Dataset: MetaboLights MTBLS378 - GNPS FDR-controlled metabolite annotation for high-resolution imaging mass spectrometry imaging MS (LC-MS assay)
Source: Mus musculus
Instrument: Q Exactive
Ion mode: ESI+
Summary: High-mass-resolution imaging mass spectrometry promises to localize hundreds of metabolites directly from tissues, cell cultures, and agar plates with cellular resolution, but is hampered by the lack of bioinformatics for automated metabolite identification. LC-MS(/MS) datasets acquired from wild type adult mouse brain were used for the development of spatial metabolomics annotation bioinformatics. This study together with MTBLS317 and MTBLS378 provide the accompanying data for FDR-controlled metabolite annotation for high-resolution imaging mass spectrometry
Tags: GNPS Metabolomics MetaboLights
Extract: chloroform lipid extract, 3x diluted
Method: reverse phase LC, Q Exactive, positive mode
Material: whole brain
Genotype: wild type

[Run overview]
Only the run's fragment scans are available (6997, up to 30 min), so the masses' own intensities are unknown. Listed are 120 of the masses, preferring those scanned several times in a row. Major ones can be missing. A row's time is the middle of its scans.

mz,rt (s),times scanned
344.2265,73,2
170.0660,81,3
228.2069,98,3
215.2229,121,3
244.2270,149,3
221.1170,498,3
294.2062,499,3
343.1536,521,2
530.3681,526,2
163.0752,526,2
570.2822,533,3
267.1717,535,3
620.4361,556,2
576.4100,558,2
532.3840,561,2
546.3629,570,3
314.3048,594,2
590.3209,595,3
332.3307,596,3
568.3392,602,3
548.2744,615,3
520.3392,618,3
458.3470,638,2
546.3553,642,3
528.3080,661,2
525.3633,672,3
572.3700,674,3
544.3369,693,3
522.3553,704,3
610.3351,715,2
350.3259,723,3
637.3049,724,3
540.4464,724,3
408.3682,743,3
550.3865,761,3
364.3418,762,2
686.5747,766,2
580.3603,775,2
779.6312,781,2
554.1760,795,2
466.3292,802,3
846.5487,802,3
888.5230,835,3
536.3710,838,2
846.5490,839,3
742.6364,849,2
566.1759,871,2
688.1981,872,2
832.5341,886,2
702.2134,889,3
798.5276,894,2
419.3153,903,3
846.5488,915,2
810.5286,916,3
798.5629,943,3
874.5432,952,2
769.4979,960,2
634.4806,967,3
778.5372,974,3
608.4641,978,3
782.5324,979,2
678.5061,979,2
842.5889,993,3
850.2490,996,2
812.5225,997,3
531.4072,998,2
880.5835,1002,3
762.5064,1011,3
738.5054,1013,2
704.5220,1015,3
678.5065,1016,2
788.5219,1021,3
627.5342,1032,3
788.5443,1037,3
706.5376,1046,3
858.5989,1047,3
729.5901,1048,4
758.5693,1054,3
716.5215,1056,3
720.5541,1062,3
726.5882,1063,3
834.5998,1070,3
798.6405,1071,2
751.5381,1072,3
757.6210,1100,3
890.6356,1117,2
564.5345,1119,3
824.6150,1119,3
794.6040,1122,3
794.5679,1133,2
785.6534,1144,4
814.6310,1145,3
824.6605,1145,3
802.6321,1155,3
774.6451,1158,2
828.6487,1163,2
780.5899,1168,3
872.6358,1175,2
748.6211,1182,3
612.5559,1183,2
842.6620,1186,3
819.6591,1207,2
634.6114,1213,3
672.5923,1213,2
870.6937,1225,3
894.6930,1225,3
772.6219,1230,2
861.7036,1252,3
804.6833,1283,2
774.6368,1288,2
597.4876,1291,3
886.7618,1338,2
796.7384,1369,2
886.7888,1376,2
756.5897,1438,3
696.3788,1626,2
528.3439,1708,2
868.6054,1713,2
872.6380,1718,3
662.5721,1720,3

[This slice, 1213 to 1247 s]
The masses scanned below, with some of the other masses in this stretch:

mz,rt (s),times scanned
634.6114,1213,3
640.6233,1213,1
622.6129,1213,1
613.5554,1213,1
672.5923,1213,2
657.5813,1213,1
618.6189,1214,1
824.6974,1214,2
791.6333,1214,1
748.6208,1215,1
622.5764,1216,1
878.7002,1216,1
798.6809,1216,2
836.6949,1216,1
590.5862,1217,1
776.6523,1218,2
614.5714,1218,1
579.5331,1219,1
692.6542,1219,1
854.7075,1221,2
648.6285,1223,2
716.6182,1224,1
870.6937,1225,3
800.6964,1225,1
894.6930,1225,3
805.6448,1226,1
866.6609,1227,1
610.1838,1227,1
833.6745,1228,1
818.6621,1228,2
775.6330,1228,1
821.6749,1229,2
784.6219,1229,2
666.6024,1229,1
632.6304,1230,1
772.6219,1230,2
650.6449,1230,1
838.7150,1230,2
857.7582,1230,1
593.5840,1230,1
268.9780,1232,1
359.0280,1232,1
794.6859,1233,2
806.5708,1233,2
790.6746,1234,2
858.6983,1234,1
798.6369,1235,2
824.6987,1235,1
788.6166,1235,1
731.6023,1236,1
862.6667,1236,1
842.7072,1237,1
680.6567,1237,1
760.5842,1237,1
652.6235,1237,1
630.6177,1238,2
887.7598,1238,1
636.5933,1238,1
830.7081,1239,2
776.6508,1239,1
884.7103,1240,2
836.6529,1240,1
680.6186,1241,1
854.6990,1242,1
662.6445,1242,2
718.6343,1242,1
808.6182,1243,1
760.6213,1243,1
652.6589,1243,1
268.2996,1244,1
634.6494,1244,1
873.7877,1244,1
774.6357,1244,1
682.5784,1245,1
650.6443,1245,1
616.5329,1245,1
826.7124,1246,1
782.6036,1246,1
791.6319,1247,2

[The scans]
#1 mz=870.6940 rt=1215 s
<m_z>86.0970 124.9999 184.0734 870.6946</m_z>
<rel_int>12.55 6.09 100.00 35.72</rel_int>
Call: Likely formula C50H96NO8P ([M+H]+, ion C50H97NO8P+).

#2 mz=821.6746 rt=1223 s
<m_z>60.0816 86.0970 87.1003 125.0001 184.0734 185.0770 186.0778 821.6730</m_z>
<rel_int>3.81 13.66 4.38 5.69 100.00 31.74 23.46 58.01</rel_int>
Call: Assigned ions: 125.0001 C2H6O4P+, 86.0970 C5H12N+. Tentative composition C45H94N2O8P+.

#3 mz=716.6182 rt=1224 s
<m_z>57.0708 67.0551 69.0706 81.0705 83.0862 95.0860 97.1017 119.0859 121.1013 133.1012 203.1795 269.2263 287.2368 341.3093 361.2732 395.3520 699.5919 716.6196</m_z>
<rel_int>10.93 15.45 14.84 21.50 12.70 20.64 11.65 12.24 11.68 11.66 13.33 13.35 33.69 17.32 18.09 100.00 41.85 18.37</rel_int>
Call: Fragments: 395.3520 C25H47O3+, 95.0860 C7H11+, 81.0705 C6H9+. Lipid: DG 20:4_22:1 (C45H78O5, [M+NH4]+). Chain lengths come from the fragments; sn-positions and double-bond positions are open.

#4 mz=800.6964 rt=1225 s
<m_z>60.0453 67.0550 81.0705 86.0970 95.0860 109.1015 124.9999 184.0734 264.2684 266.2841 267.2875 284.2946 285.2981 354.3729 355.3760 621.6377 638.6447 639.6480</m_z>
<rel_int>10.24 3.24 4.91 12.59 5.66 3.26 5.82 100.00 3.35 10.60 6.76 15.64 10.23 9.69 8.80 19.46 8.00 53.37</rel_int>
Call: By mass alone: 95.0860 C7H11+, 86.0970 C5H12N+, 60.0453 C2H6NO+.

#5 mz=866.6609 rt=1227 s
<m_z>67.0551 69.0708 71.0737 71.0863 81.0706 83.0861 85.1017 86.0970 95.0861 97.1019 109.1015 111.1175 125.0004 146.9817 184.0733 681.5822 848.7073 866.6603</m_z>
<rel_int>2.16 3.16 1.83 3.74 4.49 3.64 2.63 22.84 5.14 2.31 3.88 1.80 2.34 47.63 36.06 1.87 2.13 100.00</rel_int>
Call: Lipid PC 40:1 (C48H94NO8P, [M+Na]+); chains and positions are not fixed. Another ion of the same compound would help confirm this.

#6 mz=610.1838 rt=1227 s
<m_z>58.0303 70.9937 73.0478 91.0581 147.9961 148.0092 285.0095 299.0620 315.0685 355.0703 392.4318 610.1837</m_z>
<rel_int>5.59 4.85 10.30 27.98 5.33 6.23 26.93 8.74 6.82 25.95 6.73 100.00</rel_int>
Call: Likely siloxane background ion.

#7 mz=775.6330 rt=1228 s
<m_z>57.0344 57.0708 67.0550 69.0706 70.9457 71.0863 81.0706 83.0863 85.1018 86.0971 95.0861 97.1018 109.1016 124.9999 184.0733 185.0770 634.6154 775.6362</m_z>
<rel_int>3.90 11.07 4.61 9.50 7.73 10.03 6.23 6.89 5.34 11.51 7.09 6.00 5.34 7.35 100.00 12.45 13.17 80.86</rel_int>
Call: Peaks explained: 634.6154 C41H80NO3+, 124.9999 C2H6O4P+, 86.0971 C5H12N+, 71.0863 C5H11+, 69.0706 C5H9+, 57.0708 C4H9+. Tentative composition C43H88N2O7P+.

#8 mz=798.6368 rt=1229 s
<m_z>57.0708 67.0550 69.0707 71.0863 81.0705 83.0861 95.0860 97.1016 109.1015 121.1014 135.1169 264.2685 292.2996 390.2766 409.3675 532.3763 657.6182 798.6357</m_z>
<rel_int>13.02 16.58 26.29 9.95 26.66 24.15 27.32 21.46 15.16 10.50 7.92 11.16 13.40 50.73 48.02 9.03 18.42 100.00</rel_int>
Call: Fragment formulas: 657.6182 C44H81O3+, 97.1016 C7H13+, 95.0860 C7H11+, 83.0861 C6H11+, 81.0705 C6H9+, 69.0707 C5H9+. Tentative composition C46H89NO7P+.

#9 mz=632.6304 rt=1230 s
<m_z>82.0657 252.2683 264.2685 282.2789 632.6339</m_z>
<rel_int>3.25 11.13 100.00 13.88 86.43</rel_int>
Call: Composition C42H82NO2+; not identified further.

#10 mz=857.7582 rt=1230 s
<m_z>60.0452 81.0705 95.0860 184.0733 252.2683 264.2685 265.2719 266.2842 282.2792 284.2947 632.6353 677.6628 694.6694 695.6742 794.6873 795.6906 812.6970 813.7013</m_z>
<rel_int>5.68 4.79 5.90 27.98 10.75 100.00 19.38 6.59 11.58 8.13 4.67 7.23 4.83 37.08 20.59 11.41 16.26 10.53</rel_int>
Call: Tentative composition C50H101N2O8+. This scan alone may not settle the call.

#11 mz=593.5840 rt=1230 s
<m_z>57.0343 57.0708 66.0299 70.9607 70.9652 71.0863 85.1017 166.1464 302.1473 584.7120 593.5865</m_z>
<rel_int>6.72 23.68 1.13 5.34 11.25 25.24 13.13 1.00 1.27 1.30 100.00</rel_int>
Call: Tentative composition C39H77O3+. Another ion of the same compound would help confirm this.

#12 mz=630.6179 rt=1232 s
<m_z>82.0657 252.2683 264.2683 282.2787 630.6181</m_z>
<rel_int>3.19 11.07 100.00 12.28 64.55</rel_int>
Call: Composition C42H80NO2+; not identified further.

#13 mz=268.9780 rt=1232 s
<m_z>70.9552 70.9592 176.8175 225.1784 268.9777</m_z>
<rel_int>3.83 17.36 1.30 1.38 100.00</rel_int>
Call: Likely inorganic or metal-containing ion.

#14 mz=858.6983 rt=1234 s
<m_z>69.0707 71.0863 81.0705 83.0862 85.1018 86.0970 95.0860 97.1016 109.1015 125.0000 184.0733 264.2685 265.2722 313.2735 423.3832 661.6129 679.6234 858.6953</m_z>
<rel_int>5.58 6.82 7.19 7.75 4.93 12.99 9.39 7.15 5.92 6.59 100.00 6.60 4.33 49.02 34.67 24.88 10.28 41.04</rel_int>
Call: By mass alone: 97.1016 C7H13+, 95.0860 C7H11+, 86.0970 C5H12N+, 83.0862 C6H11+, 81.0705 C6H9+.

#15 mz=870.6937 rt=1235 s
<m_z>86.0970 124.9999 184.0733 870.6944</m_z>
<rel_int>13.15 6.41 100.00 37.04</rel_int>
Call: Fragment formulas: 124.9999 C2H6O4P+, 86.0970 C5H12N+. Likely formula C50H96NO8P ([M+H]+, ion C50H97NO8P+).

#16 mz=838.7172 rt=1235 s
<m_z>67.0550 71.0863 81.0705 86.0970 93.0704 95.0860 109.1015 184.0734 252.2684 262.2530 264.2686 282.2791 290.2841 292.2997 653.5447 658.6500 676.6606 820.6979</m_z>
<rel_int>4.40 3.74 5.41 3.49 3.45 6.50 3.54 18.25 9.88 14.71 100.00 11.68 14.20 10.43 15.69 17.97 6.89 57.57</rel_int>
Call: Likely formula C50H95NO8 ([M+H]+, ion C50H96NO8+). Class: Sphingolipids.

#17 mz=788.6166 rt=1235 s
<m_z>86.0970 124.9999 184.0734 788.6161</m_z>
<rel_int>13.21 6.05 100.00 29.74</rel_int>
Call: Fragments: 124.9999 C2H6O4P+, 86.0970 C5H12N+. PC 36:1, C44H86NO8P, [M+H]+; phosphatidylcholine by its class-specific fragments.

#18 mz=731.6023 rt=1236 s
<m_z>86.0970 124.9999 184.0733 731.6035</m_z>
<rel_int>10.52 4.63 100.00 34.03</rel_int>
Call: Peaks explained: 124.9999 C2H6O4P+, 86.0970 C5H12N+. Fragments are those of a sphingomyelin. Mass fits SM 36:1;O2, C41H83N2O6P, as [M+H]+.

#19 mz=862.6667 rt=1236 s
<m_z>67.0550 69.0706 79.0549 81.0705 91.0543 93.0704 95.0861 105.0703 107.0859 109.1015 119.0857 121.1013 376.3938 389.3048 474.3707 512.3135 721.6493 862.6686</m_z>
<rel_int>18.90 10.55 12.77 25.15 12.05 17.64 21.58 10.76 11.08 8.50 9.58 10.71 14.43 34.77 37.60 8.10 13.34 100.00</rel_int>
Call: Fragments: 474.3707 C26H53NO4P+, 81.0705 C6H9+. Tentative composition C51H93NO7P+.

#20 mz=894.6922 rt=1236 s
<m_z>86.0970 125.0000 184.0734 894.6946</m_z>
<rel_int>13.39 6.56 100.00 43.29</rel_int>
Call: Assigned product ions: 125.0000 C2H6O4P+, 86.0970 C5H12N+. Likely formula C52H96NO8P ([M+H]+, ion C52H97NO8P+).

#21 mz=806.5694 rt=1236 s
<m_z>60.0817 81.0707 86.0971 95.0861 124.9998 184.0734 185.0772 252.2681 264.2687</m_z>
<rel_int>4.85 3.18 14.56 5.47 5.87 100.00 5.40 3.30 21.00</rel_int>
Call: Assigned ions: 264.2687 C18H34N+, 124.9998 C2H6O4P+, 95.0861 C7H11+, 86.0971 C5H12N+. Fragments are those of a phosphatidylcholine. Mass fits PC 38:6, C46H80NO8P, as [M+H]+.

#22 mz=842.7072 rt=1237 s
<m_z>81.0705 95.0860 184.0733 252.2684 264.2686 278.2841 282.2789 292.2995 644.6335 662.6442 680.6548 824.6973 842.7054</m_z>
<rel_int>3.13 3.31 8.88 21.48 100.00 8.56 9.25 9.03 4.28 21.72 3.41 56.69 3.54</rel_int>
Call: Probably HexCer 43:1;O3, C49H95NO9, as [M+H]+.

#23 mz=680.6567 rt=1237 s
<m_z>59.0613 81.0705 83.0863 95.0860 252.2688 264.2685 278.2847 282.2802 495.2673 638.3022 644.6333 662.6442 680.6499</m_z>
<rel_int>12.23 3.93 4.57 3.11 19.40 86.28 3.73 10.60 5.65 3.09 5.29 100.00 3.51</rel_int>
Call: Fragments: 264.2685 C18H34N+, 252.2688 C17H34N+. Tentative composition C43H86NO4+.

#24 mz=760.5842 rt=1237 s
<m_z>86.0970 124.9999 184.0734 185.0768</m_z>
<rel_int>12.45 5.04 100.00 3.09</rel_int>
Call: Fragments: 124.9999 C2H6O4P+, 86.0970 C5H12N+. Lipid: PC 34:1 (C42H82NO8P, [M+H]+). Only the total of carbons and double bonds is known.

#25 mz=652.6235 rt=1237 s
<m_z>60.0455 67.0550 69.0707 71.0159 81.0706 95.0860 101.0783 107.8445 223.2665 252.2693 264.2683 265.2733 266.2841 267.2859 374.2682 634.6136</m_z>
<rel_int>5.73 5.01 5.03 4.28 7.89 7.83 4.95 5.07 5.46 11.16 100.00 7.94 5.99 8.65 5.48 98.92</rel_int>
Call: Assigned ions: 634.6136 C41H80NO3+, 252.2693 C17H34N+, 95.0860 C7H11+, 81.0706 C6H9+, 69.0707 C5H9+, 60.0455 C2H6NO+. Composition C41H82NO4+; not identified further.

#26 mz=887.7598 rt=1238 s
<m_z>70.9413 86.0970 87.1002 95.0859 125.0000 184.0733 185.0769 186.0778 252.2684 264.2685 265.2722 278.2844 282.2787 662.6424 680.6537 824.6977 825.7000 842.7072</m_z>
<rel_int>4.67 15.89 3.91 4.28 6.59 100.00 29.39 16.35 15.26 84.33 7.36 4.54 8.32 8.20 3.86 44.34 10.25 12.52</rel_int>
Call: Mass differences fit C2H7N to 842.7072. By mass alone: 86.0970 C5H12N+.

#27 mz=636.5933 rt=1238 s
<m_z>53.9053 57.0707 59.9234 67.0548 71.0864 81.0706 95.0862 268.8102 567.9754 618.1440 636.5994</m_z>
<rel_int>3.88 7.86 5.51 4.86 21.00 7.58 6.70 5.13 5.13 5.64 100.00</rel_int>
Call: Candidate ion formulas, none certain: C40H78NO4+ 0.76. If C40H78NO4+: fragments: 95.0862 C7H11+, 81.0706 C6H9+, 71.0864 C5H11+, 57.0707 C4H9+.

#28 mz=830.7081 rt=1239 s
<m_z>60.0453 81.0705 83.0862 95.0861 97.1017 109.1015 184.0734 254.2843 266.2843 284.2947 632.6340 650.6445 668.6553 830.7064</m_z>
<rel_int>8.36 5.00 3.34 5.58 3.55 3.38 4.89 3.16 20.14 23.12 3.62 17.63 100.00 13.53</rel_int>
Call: Fragments: 668.6553 C42H86NO4+, 650.6445 C42H84NO3+, 284.2947 C18H38NO+, 266.2843 C18H36N+. Likely formula C48H95NO9 ([M+H]+, ion C48H96NO9+). Class: Sphingolipids.

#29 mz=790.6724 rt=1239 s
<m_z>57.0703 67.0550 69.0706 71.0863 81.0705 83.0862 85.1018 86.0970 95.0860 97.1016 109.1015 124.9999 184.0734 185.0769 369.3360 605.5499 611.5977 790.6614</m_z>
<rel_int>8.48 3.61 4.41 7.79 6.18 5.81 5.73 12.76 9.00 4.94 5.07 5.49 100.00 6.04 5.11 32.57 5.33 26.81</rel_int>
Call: By mass alone: 95.0860 C7H11+, 86.0970 C5H12N+, 81.0705 C6H9+, 71.0863 C5H11+, 57.0703 C4H9+.

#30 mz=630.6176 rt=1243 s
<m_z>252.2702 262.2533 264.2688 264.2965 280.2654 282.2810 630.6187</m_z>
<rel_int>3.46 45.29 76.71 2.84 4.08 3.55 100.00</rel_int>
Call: Fragments: 280.2654 C18H34NO+, 264.2688 C18H34N+, 262.2533 C18H32N+. Cer 42:2;O2, C42H81NO3, [M+H-H2O]+; ceramide by its class-specific fragments.

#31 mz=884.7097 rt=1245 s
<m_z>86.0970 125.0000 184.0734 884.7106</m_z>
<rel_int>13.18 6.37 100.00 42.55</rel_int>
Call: Fragment formulas: 125.0000 C2H6O4P+, 86.0970 C5H12N+. Likely formula C51H98NO8P ([M+H]+, ion C51H99NO8P+).

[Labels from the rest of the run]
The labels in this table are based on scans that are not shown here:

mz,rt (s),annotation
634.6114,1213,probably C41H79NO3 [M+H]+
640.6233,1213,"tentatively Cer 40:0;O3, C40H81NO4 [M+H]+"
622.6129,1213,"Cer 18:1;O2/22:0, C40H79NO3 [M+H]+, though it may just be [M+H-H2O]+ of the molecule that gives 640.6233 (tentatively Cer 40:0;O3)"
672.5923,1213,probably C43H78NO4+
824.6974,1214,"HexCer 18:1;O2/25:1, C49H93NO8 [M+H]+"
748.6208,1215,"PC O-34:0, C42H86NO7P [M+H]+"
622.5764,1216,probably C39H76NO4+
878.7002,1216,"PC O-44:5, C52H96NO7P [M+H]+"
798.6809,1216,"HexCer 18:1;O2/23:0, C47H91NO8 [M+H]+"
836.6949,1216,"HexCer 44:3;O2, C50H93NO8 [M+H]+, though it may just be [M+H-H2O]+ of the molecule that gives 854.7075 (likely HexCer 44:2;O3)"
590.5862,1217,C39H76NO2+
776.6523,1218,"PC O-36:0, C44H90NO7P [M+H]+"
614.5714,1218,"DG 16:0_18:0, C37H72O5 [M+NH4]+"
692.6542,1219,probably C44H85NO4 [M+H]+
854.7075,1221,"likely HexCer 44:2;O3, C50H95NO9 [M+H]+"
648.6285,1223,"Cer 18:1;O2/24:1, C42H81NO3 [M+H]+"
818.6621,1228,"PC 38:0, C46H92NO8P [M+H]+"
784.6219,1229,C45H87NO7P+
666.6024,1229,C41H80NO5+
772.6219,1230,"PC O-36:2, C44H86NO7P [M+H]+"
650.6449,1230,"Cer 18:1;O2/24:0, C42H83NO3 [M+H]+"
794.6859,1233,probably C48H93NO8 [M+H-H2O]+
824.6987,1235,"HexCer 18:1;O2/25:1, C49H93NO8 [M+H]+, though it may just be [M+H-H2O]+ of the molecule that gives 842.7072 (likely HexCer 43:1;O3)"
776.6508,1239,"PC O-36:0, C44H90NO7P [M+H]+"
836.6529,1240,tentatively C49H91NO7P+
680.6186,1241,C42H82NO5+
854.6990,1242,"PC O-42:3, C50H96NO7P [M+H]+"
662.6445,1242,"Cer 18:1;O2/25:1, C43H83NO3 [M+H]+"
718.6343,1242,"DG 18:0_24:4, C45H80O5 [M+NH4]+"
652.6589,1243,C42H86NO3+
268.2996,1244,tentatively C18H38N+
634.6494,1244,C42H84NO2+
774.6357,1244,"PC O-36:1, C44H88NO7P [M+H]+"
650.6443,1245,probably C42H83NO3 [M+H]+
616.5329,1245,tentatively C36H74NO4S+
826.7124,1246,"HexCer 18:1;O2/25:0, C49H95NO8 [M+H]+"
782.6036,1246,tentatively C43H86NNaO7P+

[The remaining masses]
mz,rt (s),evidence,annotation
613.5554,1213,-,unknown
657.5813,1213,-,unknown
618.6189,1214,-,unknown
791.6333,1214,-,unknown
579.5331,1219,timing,probably [M+H-H2O]+ of the molecule that gives 614.5714 (DG 16:0_18:0)
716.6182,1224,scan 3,"DG 20:4_22:1, C45H78O5 [M+NH4]+"
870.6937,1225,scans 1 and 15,probably C50H96NO8P [M+H]+
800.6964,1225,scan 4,unknown
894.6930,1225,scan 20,probably C52H96NO8P [M+H]+
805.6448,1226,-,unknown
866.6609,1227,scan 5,"likely PC 40:1, C48H94NO8P [M+Na]+"
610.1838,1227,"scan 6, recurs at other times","probably a siloxane background ion (perhaps background, or a peak's tail)"
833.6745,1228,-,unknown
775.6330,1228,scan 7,tentatively C43H88N2O7P+
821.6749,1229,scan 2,tentatively C45H94N2O8P+
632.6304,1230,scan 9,probably C42H82NO2+
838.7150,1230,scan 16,probably C50H95NO8 [M+H]+
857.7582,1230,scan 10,tentatively C50H101N2O8+
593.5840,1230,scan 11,tentatively C39H77O3+
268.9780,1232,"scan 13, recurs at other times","probably an inorganic or metal-containing ion (perhaps background, or a peak's tail)"
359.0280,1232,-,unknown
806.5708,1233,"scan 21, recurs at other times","PC 38:6, C46H80NO8P [M+H]+ (perhaps background, or a peak's tail)"
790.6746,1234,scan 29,unknown
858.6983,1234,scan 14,unknown
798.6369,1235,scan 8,tentatively C46H89NO7P+
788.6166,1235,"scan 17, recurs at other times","PC 36:1, C44H86NO8P [M+H]+ (perhaps background, or a peak's tail)"
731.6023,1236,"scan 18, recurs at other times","SM 36:1;O2, C41H83N2O6P [M+H]+ (perhaps background, or a peak's tail)"
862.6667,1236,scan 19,tentatively C51H93NO7P+
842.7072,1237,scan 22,"likely HexCer 43:1;O3, C49H95NO9 [M+H]+"
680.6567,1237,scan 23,tentatively C43H86NO4+
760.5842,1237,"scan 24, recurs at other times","PC 34:1, C42H82NO8P [M+H]+ (perhaps background, or a peak's tail)"
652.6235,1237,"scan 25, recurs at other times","C41H82NO4+ (perhaps background, or a peak's tail)"
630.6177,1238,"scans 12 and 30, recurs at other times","Cer 42:2;O2, C42H81NO3 [M+H-H2O]+ (perhaps background, or a peak's tail)"
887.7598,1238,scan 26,unknown
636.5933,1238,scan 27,unknown
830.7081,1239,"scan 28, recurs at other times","probably C48H95NO9 [M+H]+ (perhaps background, or a peak's tail)"
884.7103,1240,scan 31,probably C51H98NO8P [M+H]+
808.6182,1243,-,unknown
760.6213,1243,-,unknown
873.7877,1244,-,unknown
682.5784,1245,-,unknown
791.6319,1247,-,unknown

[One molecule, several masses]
- At 1218 s, 2 masses probably come from one molecule, DG 16:0_18:0 (C37H72O5): 614.5714 [M+NH4]+ and 579.5331 [M+H-H2O]+.